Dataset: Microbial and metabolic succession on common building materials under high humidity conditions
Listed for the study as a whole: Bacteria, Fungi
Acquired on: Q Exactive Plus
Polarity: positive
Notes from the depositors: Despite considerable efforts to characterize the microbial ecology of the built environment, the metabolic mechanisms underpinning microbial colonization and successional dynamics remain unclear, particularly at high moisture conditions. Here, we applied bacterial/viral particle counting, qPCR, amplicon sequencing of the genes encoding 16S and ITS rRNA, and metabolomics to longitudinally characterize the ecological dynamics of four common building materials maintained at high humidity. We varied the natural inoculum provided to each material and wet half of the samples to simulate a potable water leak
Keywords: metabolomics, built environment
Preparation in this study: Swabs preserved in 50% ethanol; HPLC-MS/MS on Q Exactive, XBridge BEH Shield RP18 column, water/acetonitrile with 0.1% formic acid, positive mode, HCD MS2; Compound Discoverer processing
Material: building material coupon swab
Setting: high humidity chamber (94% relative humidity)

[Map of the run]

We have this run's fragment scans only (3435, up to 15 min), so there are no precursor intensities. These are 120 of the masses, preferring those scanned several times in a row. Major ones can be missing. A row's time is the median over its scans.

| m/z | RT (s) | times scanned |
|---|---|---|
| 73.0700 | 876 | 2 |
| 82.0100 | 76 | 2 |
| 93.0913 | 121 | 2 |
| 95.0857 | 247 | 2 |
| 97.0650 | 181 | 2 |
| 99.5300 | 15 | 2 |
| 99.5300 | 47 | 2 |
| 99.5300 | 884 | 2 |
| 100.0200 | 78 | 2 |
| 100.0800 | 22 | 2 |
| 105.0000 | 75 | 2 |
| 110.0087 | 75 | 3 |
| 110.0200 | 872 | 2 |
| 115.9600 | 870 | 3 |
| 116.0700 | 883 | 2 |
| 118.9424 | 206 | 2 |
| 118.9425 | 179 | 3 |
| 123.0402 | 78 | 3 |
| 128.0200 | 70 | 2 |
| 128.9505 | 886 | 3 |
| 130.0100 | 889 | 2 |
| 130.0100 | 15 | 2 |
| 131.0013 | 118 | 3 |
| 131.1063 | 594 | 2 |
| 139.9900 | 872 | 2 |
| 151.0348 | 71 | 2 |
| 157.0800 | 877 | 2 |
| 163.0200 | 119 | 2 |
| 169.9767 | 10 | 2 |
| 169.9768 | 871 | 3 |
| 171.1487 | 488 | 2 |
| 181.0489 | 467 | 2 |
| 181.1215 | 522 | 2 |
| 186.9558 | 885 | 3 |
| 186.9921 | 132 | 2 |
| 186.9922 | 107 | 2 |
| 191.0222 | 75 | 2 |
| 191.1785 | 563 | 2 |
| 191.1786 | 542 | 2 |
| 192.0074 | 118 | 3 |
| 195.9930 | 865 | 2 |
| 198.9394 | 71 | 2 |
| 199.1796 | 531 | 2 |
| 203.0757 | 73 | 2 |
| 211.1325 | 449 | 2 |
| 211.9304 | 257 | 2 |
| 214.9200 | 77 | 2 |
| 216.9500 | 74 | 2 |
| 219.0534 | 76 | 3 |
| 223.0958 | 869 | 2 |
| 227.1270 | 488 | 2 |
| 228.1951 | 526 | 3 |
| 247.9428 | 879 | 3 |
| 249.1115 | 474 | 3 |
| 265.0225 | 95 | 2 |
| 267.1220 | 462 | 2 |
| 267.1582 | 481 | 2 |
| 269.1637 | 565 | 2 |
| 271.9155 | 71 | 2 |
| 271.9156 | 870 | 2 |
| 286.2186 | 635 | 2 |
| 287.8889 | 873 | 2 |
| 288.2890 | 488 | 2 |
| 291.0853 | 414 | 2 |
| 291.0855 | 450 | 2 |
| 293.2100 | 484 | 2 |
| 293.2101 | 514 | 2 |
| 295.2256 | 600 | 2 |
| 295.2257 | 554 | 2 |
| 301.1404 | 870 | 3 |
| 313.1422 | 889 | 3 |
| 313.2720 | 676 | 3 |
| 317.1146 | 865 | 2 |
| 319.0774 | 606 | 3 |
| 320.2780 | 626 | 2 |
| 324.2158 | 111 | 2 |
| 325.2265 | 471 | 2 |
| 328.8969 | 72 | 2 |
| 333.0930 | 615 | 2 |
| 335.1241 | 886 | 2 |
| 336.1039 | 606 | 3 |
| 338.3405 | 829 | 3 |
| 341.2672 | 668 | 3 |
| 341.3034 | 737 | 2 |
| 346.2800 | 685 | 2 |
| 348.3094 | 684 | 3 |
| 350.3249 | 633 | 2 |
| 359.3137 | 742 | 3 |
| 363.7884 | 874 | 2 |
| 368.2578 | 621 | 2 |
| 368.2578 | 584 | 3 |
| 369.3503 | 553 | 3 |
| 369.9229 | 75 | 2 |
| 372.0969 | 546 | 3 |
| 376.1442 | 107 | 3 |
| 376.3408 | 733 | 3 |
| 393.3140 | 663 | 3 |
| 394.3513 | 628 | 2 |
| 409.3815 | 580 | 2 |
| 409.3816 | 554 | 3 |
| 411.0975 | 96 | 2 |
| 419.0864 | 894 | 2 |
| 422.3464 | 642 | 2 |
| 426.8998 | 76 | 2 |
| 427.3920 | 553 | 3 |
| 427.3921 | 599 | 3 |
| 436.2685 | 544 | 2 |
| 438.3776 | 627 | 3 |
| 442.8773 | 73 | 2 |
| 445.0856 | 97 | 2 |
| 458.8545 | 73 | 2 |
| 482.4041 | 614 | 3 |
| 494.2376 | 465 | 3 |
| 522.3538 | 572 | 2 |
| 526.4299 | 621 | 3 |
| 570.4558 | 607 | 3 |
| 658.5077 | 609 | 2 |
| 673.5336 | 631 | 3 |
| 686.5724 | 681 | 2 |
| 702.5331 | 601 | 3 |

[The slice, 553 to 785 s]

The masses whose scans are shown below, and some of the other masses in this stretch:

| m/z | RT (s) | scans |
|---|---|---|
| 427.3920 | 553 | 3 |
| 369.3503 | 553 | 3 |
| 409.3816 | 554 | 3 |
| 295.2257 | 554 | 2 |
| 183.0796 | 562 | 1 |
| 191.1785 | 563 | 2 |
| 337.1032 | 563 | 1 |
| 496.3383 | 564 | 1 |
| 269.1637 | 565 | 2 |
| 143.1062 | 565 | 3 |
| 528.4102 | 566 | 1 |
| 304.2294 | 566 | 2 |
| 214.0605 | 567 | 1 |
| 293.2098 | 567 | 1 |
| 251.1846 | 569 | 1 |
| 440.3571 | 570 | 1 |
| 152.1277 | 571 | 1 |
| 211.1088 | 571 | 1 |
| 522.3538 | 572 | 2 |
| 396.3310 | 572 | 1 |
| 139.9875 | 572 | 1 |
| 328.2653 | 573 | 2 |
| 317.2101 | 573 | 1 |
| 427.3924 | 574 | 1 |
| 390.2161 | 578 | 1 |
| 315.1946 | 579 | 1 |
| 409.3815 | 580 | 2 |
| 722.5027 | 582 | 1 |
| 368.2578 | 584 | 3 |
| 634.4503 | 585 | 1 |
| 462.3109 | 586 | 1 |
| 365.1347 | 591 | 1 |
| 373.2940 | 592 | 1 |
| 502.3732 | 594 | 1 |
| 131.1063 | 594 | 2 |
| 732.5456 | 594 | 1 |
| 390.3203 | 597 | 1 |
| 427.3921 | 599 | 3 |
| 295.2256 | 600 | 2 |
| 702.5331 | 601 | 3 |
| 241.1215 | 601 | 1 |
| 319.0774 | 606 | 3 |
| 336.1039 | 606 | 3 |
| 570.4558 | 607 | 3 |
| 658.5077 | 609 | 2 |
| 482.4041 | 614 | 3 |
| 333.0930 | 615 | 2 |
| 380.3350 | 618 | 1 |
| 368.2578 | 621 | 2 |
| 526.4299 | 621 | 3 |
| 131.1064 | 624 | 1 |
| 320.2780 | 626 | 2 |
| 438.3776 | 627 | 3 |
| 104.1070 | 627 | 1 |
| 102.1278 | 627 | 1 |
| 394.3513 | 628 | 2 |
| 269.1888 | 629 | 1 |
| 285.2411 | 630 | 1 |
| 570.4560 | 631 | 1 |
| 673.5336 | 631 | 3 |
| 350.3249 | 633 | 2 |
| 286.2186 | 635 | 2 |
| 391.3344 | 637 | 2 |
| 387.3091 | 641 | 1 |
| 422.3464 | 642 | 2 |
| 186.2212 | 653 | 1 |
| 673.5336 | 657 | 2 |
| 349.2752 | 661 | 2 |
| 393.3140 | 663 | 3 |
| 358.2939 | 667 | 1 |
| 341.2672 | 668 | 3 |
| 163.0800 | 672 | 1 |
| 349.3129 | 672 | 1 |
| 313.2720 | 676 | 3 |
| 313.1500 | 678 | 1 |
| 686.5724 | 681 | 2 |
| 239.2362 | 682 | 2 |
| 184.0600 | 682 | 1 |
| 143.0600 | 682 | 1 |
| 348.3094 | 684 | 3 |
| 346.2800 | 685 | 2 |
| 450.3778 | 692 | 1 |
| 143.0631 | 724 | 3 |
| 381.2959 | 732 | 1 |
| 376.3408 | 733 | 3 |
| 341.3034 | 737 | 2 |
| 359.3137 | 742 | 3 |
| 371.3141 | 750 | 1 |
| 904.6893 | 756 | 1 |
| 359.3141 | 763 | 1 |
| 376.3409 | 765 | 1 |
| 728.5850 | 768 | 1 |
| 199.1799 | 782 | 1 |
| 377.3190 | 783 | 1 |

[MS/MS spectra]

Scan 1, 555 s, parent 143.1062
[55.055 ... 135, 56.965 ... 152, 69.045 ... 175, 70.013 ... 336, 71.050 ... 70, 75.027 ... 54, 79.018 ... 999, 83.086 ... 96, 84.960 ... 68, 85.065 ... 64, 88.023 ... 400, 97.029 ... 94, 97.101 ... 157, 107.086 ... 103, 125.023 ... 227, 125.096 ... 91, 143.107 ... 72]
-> C8H15O2+; most likely C8H14O2 as [M+H]+. No structure assigned. Much of the strong signal is not assigned to this ion.

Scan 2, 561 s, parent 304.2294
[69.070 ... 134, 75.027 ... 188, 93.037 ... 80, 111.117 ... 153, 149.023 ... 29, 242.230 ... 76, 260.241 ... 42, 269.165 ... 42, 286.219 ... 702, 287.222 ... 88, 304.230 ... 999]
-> Candidate ion formulas, none certain: C16H34NO2S+ 0.53. The first would be C16H33NO2S as [M+H]+. Assuming C16H34NO2S+: peaks explained: 286.219 C16H32NOS+, 260.241 C15H34NS+, 111.117 C8H15+, 93.037 C3H9OS+, 75.027 C3H7S+, 69.070 C5H9+. Mass differences fit H2O to 286.219.

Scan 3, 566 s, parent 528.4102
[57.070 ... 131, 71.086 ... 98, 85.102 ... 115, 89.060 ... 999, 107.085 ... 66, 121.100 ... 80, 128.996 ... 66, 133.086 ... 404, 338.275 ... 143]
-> Tentatively CCCCCCCCCCOCCOCCOCCOCCOCCOCCOCCOCCO or a related isomer (C26H54O9, [M+NH4]+). Confidence 0.68. Class: Organooxygen compounds.
Fragment ions: m/z 57.070 C4H9+; m/z 71.086 C5H11+; m/z 85.102 C6H13+; m/z 89.060 C4H9O2+; m/z 107.085 C8H11+; m/z 121.100 C9H13+; m/z 133.086 C6H13O3+

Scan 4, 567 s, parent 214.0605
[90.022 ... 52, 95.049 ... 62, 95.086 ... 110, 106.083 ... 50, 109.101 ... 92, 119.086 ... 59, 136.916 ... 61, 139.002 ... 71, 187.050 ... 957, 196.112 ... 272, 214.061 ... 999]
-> C11H8N3O2+; most likely C11H7N3O2 as [M+H]+. No structure assigned. This scan alone may not settle the call. Confidence 0.77.
Fragment ions: m/z 187.050 C10H7N2O2+ (loss of HCN); m/z 214.061 C11H8N3O2+ (precursor)

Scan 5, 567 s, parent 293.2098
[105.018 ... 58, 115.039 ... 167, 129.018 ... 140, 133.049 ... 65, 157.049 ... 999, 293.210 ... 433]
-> The ion is C18H29O3+. This scan alone may not settle the call. Much of the strong signal is not assigned to this ion.

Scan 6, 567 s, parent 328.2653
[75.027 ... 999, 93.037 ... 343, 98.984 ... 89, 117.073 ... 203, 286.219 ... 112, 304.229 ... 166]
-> Candidate ion formulas, none certain: C19H38NOS+ 0.32. Mass differences fit C3H6 to 286.219.

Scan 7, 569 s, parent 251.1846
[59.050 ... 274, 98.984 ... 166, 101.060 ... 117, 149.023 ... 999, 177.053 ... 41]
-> Fragments with one fitting formula: 59.050 C3H7O+.

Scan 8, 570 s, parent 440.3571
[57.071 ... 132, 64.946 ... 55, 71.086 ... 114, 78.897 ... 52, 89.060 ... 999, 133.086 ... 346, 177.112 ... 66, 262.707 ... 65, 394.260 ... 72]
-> C22H50NO7+; most likely C22H46O7 as [M+NH4]+. No structure assigned. Confidence 0.95. Class: Organooxygen compounds.
Ranked candidates for C22H46O7 [M+NH4]+: 9% CCCCCCCCC(C)OCCOCCOCCOCCOCCOCCO (in silico); 7% CCCCCCCCCCOCCOCCOCCOCCOCCOCCO; 4% CCCCCCC(CCC)OCCOCCOCCOCCOCCOCCO; 3% CCCCCC(CCCC)OCCOCCOCCOCCOCCOCCO; 3% CCCCCCCC(CC)OCCOCCOCCOCCOCCOCCO (in silico); 74% something else
Fragment ions: m/z 57.071 C4H9+; m/z 71.086 C5H11+; m/z 89.060 C4H9O2+; m/z 133.086 C6H13O3+; m/z 177.112 C8H17O4+

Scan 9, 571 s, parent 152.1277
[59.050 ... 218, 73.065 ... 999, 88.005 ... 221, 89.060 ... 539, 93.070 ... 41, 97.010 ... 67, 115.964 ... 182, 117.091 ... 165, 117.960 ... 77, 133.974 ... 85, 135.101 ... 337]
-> [M+NH4]+ of C6H14O3; best candidate, uncertain: 2-(2-Ethoxyethoxy)ethanol, CCOCCOCCO. Confidence 0.64. Class: Organooxygen compounds.
Ranked candidates for C6H14O3 [M+NH4]+: 64% 2-(2-Ethoxyethoxy)ethanol, CCOCCOCCO; 36% something else
Fragment ions: m/z 59.050 C3H7O+; m/z 73.065 C4H9O+; m/z 89.060 C4H9O2+; m/z 117.091 C6H13O2+ (loss of H2O + NH3); m/z 135.101 C6H15O3+ (loss of NH3)

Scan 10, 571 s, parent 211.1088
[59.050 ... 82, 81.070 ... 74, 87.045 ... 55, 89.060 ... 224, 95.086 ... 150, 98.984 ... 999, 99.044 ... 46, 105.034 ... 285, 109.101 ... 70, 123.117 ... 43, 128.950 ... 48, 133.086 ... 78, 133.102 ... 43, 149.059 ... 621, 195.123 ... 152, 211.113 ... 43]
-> C8H20O4P+; most likely C8H19O4P as [M+H]+. No structure assigned.

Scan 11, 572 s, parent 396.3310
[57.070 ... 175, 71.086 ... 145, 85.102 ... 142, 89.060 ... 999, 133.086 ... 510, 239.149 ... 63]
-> Tentatively 2-[2-[2-[2-(2-decoxyethoxy)ethoxy]ethoxy]ethoxy]ethanol, CCCCCCCCCCOCCOCCOCCOCCOCCO or a related isomer (C20H42O6, [M+NH4]+). Confidence 0.50. Class: Organooxygen compounds.
Fragment ions: m/z 57.070 C4H9+; m/z 71.086 C5H11+; m/z 85.102 C6H13+; m/z 89.060 C4H9O2+; m/z 133.086 C6H13O3+; m/z 239.149 C10H23O6+ (loss of C10H23N)

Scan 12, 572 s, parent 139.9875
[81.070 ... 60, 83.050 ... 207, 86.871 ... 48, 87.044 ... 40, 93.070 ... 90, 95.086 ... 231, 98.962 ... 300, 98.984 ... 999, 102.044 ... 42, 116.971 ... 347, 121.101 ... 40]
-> No confident match or formula.

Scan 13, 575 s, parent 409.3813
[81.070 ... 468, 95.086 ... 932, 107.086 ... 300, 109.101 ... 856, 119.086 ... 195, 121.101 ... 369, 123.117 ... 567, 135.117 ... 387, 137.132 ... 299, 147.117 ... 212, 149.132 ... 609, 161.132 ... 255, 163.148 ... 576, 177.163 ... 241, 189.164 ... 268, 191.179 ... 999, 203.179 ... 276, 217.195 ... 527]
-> The ion is C30H49+. Confidence 1.00.
Fragment ions: m/z 81.070 C6H9+; m/z 95.086 C7H11+; m/z 107.086 C8H11+; m/z 109.101 C8H13+; m/z 119.086 C9H11+; m/z 121.101 C9H13+; m/z 123.117 C9H15+; m/z 135.117 C10H15+; m/z 137.132 C10H17+; m/z 147.117 C11H15+; m/z 149.132 C11H17+; m/z 161.132 C12H17+; m/z 163.148 C12H19+; m/z 177.163 C13H21+; m/z 189.164 C14H21+; m/z 191.179 C14H23+; m/z 203.179 C15H23+; m/z 217.195 C16H25+ (loss of C14H24)

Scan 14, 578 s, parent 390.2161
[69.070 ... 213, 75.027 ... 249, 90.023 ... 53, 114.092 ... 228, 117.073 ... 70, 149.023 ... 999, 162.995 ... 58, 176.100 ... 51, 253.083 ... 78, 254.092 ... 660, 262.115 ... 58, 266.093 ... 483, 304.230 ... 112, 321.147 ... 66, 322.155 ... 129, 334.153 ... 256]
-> C24H28N3O2+; most likely C24H27N3O2 as [M+H]+. No structure assigned. Confidence 0.97. Class: Indoles and derivatives.
Ranked candidates for C24H27N3O2 [M+H]+: 8% C=CC(C)(C)c1[nH]c2ccc(CC=C(C)C)cc2c1C=c1nc(O)c(=C)[nH]c1=O; 6% C=CC(C)(C)c1[nH]c2c(CC=C(C)C)cccc2c1C=c1nc(O)c(=C)[nH]c1=O; 6% C=CC(C)(C)c1[nH]c2cc(CC=C(C)C)ccc2c1C=c1nc(O)c(=C)nc1O; 80% something else
Fragment ions: m/z 69.070 C5H9+; m/z 114.092 C6H12NO+; m/z 254.092 C14H12N3O2+ (loss of C10H16); m/z 266.093 C15H12N3O2+ (loss of C9H16); m/z 322.155 C19H20N3O2+ (loss of C5H8); m/z 334.153 C20H20N3O2+ (loss of C4H8)

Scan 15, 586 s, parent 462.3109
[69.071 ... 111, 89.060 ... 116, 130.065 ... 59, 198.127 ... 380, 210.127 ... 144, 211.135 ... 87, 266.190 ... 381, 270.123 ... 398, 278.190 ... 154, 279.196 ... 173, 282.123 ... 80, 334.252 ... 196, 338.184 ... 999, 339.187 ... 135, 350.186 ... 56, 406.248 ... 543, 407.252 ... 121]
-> Likely echinulin, C=CC(C)(C)c1[nH]c2c(CC=C(C)C)cc(CC=C(C)C)cc2c1CC1N=C(O)C(C)N=C1O (C29H39N3O2, [M+H]+). Confidence 0.85. Class: Carboxylic acids and derivatives.
Ranked candidates for C29H39N3O2 [M+H]+: 85% echinulin, C=CC(C)(C)c1[nH]c2c(CC=C(C)C)cc(CC=C(C)C)cc2c1CC1N=C(O)C(C)N=C1O; 4% C=CC(C)(C)c1[nH]c2cc(CC=C(C)C)c(CC=C(C)C)cc2c1CC1NC(=O)C(C)NC1=O; 11% something else
Fragment ions: m/z 69.071 C5H9+; m/z 130.065 C9H8N+ indolylmethyl (quinolinium); m/z 198.127 C14H16N+; m/z 210.127 C15H16N+; m/z 266.190 C19H24N+ (loss of C10H16N2O2); m/z 270.123 C15H16N3O2+ (loss of C14H24); m/z 278.190 C20H24N+ (loss of C9H16N2O2); m/z 282.123 C16H16N3O2+ (loss of C13H24); m/z 334.252 C24H32N+ (loss of C5H8N2O2); m/z 350.186 C21H24N3O2+ (loss of C8H16); m/z 406.248 C25H32N3O2+ (loss of C4H8)

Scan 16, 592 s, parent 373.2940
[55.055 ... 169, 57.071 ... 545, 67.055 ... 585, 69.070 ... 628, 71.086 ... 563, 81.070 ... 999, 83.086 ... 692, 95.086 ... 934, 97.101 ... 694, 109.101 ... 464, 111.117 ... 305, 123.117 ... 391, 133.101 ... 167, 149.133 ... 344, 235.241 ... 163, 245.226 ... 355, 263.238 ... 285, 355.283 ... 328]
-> Likely the lipid MG 18:1;O (C21H40O5, [M+H]+). Confidence 0.88.
Fragment ions: m/z 55.055 C4H7+; m/z 57.071 C4H9+; m/z 67.055 C5H7+; m/z 69.070 C5H9+; m/z 71.086 C5H11+; m/z 81.070 C6H9+; m/z 83.086 C6H11+; m/z 95.086 C7H11+; m/z 97.101 C7H13+; m/z 109.101 C8H13+; m/z 111.117 C8H15+; m/z 123.117 C9H15+; m/z 133.101 C10H13+; m/z 149.133 C11H17+; m/z 235.241 C17H31+ (loss of C4H10O5); m/z 245.226 C18H29+; m/z 263.238 C18H31O+; m/z 355.283 C21H39O4+ (loss of H2O)

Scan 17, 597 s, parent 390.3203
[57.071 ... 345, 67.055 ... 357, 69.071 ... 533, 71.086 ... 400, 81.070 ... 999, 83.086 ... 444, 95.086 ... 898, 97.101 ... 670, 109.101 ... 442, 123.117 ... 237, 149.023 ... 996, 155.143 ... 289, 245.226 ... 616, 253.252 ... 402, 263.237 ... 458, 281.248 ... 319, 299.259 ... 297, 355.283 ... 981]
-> Appears at about the same time as scan 16, and the two masses fit one molecule, C21H40O5, as [M+H]+ there and [M+NH4]+ here. That would make the ion C21H44NO5+.
Fragment ions: m/z 57.071 C4H9+; m/z 67.055 C5H7+; m/z 69.071 C5H9+; m/z 71.086 C5H11+; m/z 81.070 C6H9+; m/z 83.086 C6H11+; m/z 95.086 C7H11+; m/z 97.101 C7H13+; m/z 109.101 C8H13+; m/z 123.117 C9H15+; m/z 155.143 C10H19O+; m/z 245.226 C18H29+; m/z 253.252 C17H33O+ (loss of C4H11NO4); m/z 263.237 C18H31O+; m/z 281.248 C18H33O2+; m/z 299.259 C18H35O3+ (loss of C3H9NO2); m/z 355.283 C21H39O4+ (loss of H2O + NH3)

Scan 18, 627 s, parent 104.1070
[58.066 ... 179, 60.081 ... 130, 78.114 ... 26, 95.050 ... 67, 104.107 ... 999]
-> [M]+ of C5H14NO; best candidate, uncertain: Choline, C[N+](C)(C)CCO. Confidence 0.50. Class: Organonitrogen compounds.
Ranked candidates for C5H14NO [M]+: 50% Choline, C[N+](C)(C)CCO; 50% something else
Fragment ions: m/z 58.066 C3H8N+ (loss of C2H6O); m/z 60.081 C3H10N+ (loss of C2H4O); m/z 104.107 C5H14NO+ (precursor)

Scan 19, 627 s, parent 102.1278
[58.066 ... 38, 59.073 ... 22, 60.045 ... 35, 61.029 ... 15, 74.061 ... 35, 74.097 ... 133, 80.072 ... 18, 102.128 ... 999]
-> Likely Triethylamine, CCN(CC)CC (C6H15N, [M+H]+). Confidence 0.76. Class: Organonitrogen compounds. This scan alone may not settle the call.
Ranked candidates for C6H15N [M+H]+: 76% Triethylamine, CCN(CC)CC; 24% something else
Fragment ions: m/z 58.066 C3H8N+ (loss of C3H8); m/z 74.097 C4H12N+ (loss of C2H4); m/z 102.128 C6H16N+ (precursor)

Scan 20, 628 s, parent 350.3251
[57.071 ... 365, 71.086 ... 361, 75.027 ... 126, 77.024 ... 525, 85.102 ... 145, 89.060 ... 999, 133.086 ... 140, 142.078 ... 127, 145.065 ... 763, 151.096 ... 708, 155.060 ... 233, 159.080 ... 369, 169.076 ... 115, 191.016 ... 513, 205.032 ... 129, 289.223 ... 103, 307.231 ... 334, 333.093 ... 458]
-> Tentatively 2-[2-(2-tridecoxyethoxy)ethoxy]ethanol, CCCCCCCCCCCCCOCCOCCOCCO or a related isomer (C19H40O4, [M+NH4]+).

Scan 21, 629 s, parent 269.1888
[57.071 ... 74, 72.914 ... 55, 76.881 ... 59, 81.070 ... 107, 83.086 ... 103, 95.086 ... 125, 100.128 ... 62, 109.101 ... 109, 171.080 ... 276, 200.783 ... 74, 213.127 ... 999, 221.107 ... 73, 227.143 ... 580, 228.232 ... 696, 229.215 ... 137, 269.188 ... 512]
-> Mass differences fit C3H6 to 227.143, C4H8 to 213.127. Fragments with one fitting formula: 109.101 C8H13+, 95.086 C7H11+, 83.086 C6H11+, 81.070 C6H9+, 57.071 C4H9+.

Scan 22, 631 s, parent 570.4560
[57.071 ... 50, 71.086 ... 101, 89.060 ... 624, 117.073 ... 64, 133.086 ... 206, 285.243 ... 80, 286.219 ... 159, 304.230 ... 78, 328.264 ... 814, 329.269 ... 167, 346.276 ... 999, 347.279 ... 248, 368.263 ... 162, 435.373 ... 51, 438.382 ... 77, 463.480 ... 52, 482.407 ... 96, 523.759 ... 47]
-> The ion is C29H64NO9+. This scan alone may not settle the call.

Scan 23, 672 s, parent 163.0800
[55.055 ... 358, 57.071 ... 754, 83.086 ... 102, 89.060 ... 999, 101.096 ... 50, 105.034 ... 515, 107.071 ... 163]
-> Fragments with one fitting formula: 89.060 C4H9O2+, 83.086 C6H11+, 57.071 C4H9+, 55.055 C4H7+.

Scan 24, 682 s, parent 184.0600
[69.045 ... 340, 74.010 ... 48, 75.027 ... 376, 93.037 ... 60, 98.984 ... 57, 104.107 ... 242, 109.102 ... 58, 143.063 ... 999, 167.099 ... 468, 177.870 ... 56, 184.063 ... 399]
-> Not annotated.

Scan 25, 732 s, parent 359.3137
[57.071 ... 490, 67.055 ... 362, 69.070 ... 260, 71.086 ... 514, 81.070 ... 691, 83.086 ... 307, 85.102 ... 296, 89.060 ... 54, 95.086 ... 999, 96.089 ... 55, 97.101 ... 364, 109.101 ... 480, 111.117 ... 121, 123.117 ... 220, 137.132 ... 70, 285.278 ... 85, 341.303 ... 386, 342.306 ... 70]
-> [M+H]+ of MG 18:0, C21H42O4; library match, given at the level the spectrum supports. Class: monoacylglycerol.
Fragment ions: m/z 57.071 C4H9+; m/z 67.055 C5H7+; m/z 69.070 C5H9+; m/z 71.086 C5H11+; m/z 81.070 C6H9+; m/z 83.086 C6H11+; m/z 85.102 C6H13+; m/z 95.086 C7H11+; m/z 97.101 C7H13+; m/z 109.101 C8H13+; m/z 111.117 C8H15+; m/z 123.117 C9H15+; m/z 137.132 C10H17+; m/z 285.278 C18H37O2+ (loss of C3H6O2); m/z 341.303 C21H41O3+ (loss of H2O)

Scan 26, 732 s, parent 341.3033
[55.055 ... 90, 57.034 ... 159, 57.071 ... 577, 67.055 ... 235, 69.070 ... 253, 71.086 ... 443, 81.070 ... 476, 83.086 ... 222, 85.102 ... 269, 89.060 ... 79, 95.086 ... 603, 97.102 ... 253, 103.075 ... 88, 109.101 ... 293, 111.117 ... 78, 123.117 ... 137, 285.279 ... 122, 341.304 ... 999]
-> Comes out with scan 25, and the two masses fit one molecule, C21H42O4, as [M+H]+ there and [M+H-H2O]+ here. That would make the ion C21H41O3+.
Fragment ions: m/z 55.055 C4H7+; m/z 57.034 C3H5O+; m/z 57.071 C4H9+; m/z 67.055 C5H7+; m/z 69.070 C5H9+; m/z 71.086 C5H11+; m/z 81.070 C6H9+; m/z 83.086 C6H11+; m/z 85.102 C6H13+; m/z 95.086 C7H11+; m/z 97.102 C7H13+; m/z 103.075 C5H11O2+; m/z 109.101 C8H13+; m/z 111.117 C8H15+; m/z 123.117 C9H15+; m/z 285.279 C18H37O2+ (loss of C3H4O); m/z 341.304 C21H41O3+ (precursor)

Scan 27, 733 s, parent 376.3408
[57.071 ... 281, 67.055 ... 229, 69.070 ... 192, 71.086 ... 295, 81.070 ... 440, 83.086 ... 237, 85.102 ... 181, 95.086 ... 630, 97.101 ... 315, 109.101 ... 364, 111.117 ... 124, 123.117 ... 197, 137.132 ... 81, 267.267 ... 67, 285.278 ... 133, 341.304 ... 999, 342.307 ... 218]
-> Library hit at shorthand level: MG 18:0 | C21H42O4 | [M+NH4]+. Branching and the place of the chain on the backbone are not determined. (monoacylglycerol).
Fragment ions: m/z 71.086 C5H11+; m/z 81.070 C6H9+; m/z 83.086 C6H11+; m/z 85.102 C6H13+; m/z 95.086 C7H11+; m/z 97.101 C7H13+; m/z 109.101 C8H13+; m/z 111.117 C8H15+; m/z 123.117 C9H15+; m/z 137.132 C10H17+; m/z 267.267 C18H35O+; m/z 285.278 C18H37O2+ (loss of C3H9NO2); m/z 341.304 C21H41O3+ (loss of H2O + NH3)

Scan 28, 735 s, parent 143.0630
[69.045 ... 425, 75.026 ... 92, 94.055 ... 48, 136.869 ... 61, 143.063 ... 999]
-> C6H11N2S+; most likely C6H10N2S as [M+H]+. No structure assigned. Confidence 0.92.
Fragment ions: m/z 69.045 C3H5N2+ (loss of C3H6S); m/z 75.026 C3H7S+ (loss of C3H4N2); m/z 143.063 C6H11N2S+ (precursor)

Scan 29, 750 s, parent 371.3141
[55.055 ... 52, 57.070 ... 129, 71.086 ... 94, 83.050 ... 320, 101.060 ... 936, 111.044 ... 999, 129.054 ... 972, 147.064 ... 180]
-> Neutral formula C22H42O4 ([M+H]+); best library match Di(2-ethylhexyl) adipate, SMILES CCCCC(CC)COC(=O)CCCCC(=O)OCC(CC)CCCC.
Fragment ions: m/z 55.055 C4H7+; m/z 57.070 C4H9+ (piece *CCCC); m/z 71.086 C5H11+; m/z 83.050 C5H7O+; m/z 101.060 C5H9O2+; m/z 111.044 C6H7O2+; m/z 129.054 C6H9O3+; m/z 147.064 C6H11O4+

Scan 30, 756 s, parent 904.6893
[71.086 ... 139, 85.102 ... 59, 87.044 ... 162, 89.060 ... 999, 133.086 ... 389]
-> C46H98NO15+; most likely C46H94O15 as [M+NH4]+. No structure assigned. Confidence 0.93. Class: Organooxygen compounds.
Ranked candidates for C46H94O15 [M+NH4]+: 49% CCCCCCCCCCCCCCCCCCOCCOCCOCCOCCOCCOCCOCCOCCOCCOCCOCCOCCOCCOCCO; 51% something else
Fragment ions: m/z 71.086 C5H11+; m/z 85.102 C6H13+; m/z 87.044 C4H7O2+; m/z 89.060 C4H9O2+; m/z 133.086 C6H13O3+

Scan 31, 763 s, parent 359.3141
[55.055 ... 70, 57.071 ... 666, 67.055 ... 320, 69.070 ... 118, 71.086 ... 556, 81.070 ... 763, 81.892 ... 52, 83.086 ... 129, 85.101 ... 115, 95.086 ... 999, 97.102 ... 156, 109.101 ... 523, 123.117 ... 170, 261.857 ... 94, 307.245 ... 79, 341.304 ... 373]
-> [M+H]+ of MG 18:0, C21H42O4; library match, given at the level the spectrum supports. Belongs to monoacylglycerol.
Fragment ions: m/z 55.055 C4H7+; m/z 57.071 C4H9+; m/z 67.055 C5H7+; m/z 69.070 C5H9+; m/z 71.086 C5H11+; m/z 81.070 C6H9+; m/z 83.086 C6H11+; m/z 85.101 C6H13+; m/z 95.086 C7H11+; m/z 97.102 C7H13+; m/z 109.101 C8H13+; m/z 123.117 C9H15+; m/z 341.304 C21H41O3+ (loss of H2O)

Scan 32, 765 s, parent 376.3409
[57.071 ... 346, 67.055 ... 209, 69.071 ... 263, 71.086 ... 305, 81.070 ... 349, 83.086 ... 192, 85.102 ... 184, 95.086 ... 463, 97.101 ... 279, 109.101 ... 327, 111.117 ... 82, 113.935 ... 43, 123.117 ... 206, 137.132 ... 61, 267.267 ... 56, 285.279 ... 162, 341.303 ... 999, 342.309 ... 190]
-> Appears at about the same time as scan 31, and together they fit one molecule, C21H42O4, as [M+H]+ there and [M+NH4]+ here. Level 3: C21H42O4 | [M+NH4]+ | MG 18:0 or isomer.
Fragment ions: m/z 71.086 C5H11+; m/z 81.070 C6H9+; m/z 83.086 C6H11+; m/z 85.102 C6H13+; m/z 95.086 C7H11+; m/z 97.101 C7H13+; m/z 109.101 C8H13+; m/z 111.117 C8H15+; m/z 123.117 C9H15+; m/z 137.132 C10H17+; m/z 267.267 C18H35O+; m/z 285.279 C18H37O2+ (loss of C3H9NO2); m/z 341.303 C21H41O3+ (loss of H2O + NH3)

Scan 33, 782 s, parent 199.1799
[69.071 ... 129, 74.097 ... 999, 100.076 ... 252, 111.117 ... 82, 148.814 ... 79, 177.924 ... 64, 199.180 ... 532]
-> C11H23N2O+; most likely C11H22N2O as [M+H]+. No structure assigned. Confidence 0.90. Class: Organic carbonic acids and derivatives.
Ranked candidates for C11H22N2O [M+H]+: 22% 3-cyclohexyl-1,1-diethylurea, CCN(CC)C(=O)NC1CCCCC1; 78% something else
Fragment ions: m/z 69.071 C5H9+ (loss of C6H14N2O); m/z 74.097 C4H12N+ (loss of C7H11NO); m/z 100.076 C5H10NO+ (loss of C6H13N); m/z 111.117 C8H15+ (loss of C3H8N2O); m/z 199.180 C11H23N2O+ (precursor)

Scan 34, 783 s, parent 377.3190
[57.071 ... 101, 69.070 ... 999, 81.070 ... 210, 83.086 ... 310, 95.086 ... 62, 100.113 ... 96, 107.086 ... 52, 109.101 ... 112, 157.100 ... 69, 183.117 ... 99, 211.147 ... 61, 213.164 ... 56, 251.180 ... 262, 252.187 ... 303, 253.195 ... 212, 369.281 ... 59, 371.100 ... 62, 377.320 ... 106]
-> The ion is C28H41+. Confidence 0.99. Class: Steroids and steroid derivatives.
Ranked candidates for C28H44O2 [M+H-2H2O]+: 9% CC(C)C(C)C=CC(C)C1CC=C2C3=C(CCC21C)C1(C)CCC(O)CC1(O)CC3 (in silico); 7% 5,6-Epoxyergosterol, CC(C)C(C)C=CC(C)C1CCC2C3=CC4OC45CC(O)CCC5(C)C3CCC21C; 3% CC(C)C(C)C=CC(C)C1CCC2C3=CC(O)C4CC(O)CCC4(C)C3=CCC21C (in silico); 81% something else
Fragment ions: m/z 57.071 C4H9+; m/z 69.070 C5H9+; m/z 81.070 C6H9+; m/z 83.086 C6H11+; m/z 95.086 C7H11+; m/z 107.086 C8H11+; m/z 109.101 C8H13+; m/z 157.100 C12H13+; m/z 183.117 C14H15+ (loss of C14H26); m/z 211.147 C16H19+ (loss of C12H22); m/z 213.164 C16H21+ (loss of C12H20); m/z 251.180 C19H23+ (loss of C9H18); m/z 252.187 C19H24+•; m/z 253.195 C19H25+ (loss of C9H16); m/z 377.320 C28H41+ (precursor)

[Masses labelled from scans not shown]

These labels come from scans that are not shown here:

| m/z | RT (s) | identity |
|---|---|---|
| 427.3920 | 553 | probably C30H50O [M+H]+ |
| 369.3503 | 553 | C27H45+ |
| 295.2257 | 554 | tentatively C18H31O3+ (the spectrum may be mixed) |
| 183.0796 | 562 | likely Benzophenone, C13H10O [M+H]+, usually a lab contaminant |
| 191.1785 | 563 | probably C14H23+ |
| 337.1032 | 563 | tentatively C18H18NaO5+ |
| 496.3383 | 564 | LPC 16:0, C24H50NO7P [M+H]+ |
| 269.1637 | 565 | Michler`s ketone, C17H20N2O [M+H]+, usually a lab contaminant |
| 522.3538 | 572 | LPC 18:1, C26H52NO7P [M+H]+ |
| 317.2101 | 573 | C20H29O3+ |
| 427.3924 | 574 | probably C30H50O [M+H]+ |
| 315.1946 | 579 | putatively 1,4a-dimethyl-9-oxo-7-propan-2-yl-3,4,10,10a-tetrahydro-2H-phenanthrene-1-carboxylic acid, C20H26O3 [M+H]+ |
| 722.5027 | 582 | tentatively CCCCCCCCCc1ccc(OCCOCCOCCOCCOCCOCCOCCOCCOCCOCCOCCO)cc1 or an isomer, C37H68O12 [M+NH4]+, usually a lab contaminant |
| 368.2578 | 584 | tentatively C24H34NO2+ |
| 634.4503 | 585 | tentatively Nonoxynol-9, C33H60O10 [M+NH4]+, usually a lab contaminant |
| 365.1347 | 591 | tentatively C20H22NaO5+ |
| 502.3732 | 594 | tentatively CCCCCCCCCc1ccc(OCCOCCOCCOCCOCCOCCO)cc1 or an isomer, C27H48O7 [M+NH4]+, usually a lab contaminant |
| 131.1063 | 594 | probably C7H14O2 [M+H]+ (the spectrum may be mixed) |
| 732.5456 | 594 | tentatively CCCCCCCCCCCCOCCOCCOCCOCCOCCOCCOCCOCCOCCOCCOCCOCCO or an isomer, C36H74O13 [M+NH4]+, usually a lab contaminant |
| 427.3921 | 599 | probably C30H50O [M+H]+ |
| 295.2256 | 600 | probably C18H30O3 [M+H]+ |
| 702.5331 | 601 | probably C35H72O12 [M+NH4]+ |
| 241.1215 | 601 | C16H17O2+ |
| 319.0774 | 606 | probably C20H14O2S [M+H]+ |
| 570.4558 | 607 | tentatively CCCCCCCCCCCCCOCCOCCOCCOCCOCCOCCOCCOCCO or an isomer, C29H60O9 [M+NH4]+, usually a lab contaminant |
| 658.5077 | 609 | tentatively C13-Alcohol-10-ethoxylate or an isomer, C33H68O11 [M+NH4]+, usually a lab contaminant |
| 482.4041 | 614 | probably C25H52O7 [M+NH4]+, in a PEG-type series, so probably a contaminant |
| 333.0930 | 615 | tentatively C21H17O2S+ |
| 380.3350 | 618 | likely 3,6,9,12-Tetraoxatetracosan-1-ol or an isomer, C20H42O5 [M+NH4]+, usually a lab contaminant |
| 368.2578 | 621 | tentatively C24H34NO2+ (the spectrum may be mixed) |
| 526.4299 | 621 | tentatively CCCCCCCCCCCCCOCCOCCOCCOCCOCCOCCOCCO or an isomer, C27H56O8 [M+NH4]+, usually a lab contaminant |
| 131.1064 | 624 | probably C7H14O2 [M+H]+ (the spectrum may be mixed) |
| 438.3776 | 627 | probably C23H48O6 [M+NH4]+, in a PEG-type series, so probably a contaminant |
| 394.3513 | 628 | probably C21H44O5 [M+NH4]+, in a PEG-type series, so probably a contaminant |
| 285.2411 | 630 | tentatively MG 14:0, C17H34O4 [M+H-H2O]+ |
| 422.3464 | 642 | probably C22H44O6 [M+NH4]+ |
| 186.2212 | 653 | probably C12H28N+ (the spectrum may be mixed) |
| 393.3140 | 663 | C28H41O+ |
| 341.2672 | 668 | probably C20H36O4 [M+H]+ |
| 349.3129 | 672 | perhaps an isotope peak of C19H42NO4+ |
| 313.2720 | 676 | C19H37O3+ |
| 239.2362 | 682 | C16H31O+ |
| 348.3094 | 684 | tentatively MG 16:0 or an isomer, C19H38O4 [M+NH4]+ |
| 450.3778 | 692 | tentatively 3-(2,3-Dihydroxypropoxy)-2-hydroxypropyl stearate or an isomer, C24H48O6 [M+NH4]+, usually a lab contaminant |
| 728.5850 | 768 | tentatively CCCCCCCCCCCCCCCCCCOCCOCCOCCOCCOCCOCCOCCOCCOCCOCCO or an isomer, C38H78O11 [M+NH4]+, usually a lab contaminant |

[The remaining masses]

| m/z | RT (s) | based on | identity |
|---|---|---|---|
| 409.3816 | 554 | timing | probably [M+H-H2O]+ of the molecule that gives 427.3920 (C30H50O) |
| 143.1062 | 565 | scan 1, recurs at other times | probably C8H14O2 [M+H]+ (the spectrum may be mixed) (perhaps background, or a peak's tail) |
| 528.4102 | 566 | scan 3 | tentatively CCCCCCCCCCOCCOCCOCCOCCOCCOCCOCCOCCO or an isomer, C26H54O9 [M+NH4]+, usually a lab contaminant |
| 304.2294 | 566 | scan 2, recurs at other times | unlabelled (perhaps background, or a peak's tail) |
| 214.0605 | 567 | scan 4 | probably C11H7N3O2 [M+H]+ |
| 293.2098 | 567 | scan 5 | probably C18H29O3+ (the spectrum may be mixed) |
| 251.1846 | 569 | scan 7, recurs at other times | unlabelled (perhaps background, or a peak's tail) |
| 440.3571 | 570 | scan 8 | probably C22H46O7 [M+NH4]+ |
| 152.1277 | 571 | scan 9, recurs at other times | tentatively 2-(2-Ethoxyethoxy)ethanol, C6H14O3 [M+NH4]+, usually a lab contaminant (perhaps background, or a peak's tail) |
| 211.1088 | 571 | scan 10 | probably C8H19O4P [M+H]+ |
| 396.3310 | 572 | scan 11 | tentatively 2-[2-[2-[2-(2-decoxyethoxy)ethoxy]ethoxy]ethoxy]ethanol or an isomer, C20H42O6 [M+NH4]+, usually a lab contaminant |
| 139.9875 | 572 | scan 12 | unlabelled |
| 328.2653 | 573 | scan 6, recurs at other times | unlabelled (perhaps background, or a peak's tail) |
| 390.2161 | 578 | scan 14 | probably C24H27N3O2 [M+H]+ |
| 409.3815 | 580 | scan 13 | C30H49+ |
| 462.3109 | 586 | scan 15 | likely echinulin, C29H39N3O2 [M+H]+ |
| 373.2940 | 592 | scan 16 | likely MG 18:1;O, C21H40O5 [M+H]+ |
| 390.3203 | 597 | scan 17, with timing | probably [M+NH4]+ of the molecule that gives 373.2940 (likely MG 18:1;O) |
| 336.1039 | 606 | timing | probably [M+NH4]+ of the molecule that gives 319.0774 (C20H14O2S) |
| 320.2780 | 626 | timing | probably [M+NH4]+ of the molecule that gives 285.2411 (tentatively MG 14:0) |
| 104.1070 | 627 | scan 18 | tentatively Choline, C5H14NO [M]+ |
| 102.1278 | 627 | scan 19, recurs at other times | likely Triethylamine, C6H15N [M+H]+, usually a lab contaminant (perhaps background, or a peak's tail) |
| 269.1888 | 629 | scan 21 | unlabelled |
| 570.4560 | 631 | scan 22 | probably C29H64NO9+, in a PEG-type series, so probably a contaminant |
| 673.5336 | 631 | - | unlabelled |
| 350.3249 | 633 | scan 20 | tentatively 2-[2-(2-tridecoxyethoxy)ethoxy]ethanol or an isomer, C19H40O4 [M+NH4]+, usually a lab contaminant |
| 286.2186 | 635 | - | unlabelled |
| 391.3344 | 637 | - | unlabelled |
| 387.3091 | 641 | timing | probably [M+H-H2O]+ of the molecule that gives 422.3464 (C22H44O6) |
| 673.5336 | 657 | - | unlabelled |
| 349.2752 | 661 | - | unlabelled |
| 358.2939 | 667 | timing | probably [M+NH4]+ of the molecule that gives 341.2672 (C20H36O4) |
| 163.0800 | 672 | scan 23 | unlabelled |
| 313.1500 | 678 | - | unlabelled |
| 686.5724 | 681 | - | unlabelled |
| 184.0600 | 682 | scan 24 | unlabelled |
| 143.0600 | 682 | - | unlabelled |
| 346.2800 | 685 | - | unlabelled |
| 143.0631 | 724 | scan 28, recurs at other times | probably C6H10N2S [M+H]+ (perhaps background, or a peak's tail) |
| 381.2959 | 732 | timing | probably [M+Na]+ of the molecule that gives 376.3408 (putatively MG 18:0) |
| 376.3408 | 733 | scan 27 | putatively MG 18:0, C21H42O4 [M+NH4]+ |
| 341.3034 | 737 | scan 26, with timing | probably [M+H-H2O]+ of the molecule that gives 359.3137 (putatively MG 18:0) |
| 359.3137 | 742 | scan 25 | putatively MG 18:0, C21H42O4 [M+H]+ |
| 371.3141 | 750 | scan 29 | putatively Di(2-ethylhexyl) adipate, C22H42O4 [M+H]+, usually a lab contaminant |
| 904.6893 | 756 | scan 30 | probably C46H94O15 [M+NH4]+ |
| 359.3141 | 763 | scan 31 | putatively MG 18:0, C21H42O4 [M+H]+ |
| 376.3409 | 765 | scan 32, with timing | probably [M+NH4]+ of the molecule that gives 359.3141 (putatively MG 18:0) |
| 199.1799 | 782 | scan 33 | probably C11H22N2O [M+H]+ |
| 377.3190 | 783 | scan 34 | C28H41+ |

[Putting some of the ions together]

- At 553 s, 2 masses probably come from one molecule, C30H50O: 427.3920 [M+H]+ and 409.3816 [M+H-H2O]+.
- At 592 s, 2 masses probably come from one molecule, likely MG 18:1;O (C21H40O5): 373.2940 [M+H]+ and 390.3203 [M+NH4]+.
- At 606 s, 2 masses probably come from one molecule, C20H14O2S: 319.0774 [M+H]+ and 336.1039 [M+NH4]+.
- At 630 s, 2 masses probably come from one molecule, tentatively MG 14:0 (C17H34O4): 285.2411 [M+H-H2O]+ and 320.2780 [M+NH4]+.
- At 642 s, 2 masses probably come from one molecule, C22H44O6: 422.3464 [M+NH4]+ and 387.3091 [M+H-H2O]+.
- At 668 s, 2 masses probably come from one molecule, C20H36O4: 341.2672 [M+H]+ and 358.2939 [M+NH4]+.
- At 733 s, 2 masses probably come from one molecule, putatively MG 18:0 (C21H42O4): 376.3408 [M+NH4]+ and 381.2959 [M+Na]+.
- At 742 s, 2 masses probably come from one molecule, putatively MG 18:0 (C21H42O4): 359.3137 [M+H]+ and 341.3034 [M+H-H2O]+.
- At 763 s, 2 masses probably come from one molecule, putatively MG 18:0 (C21H42O4): 359.3141 [M+H]+ and 376.3409 [M+NH4]+.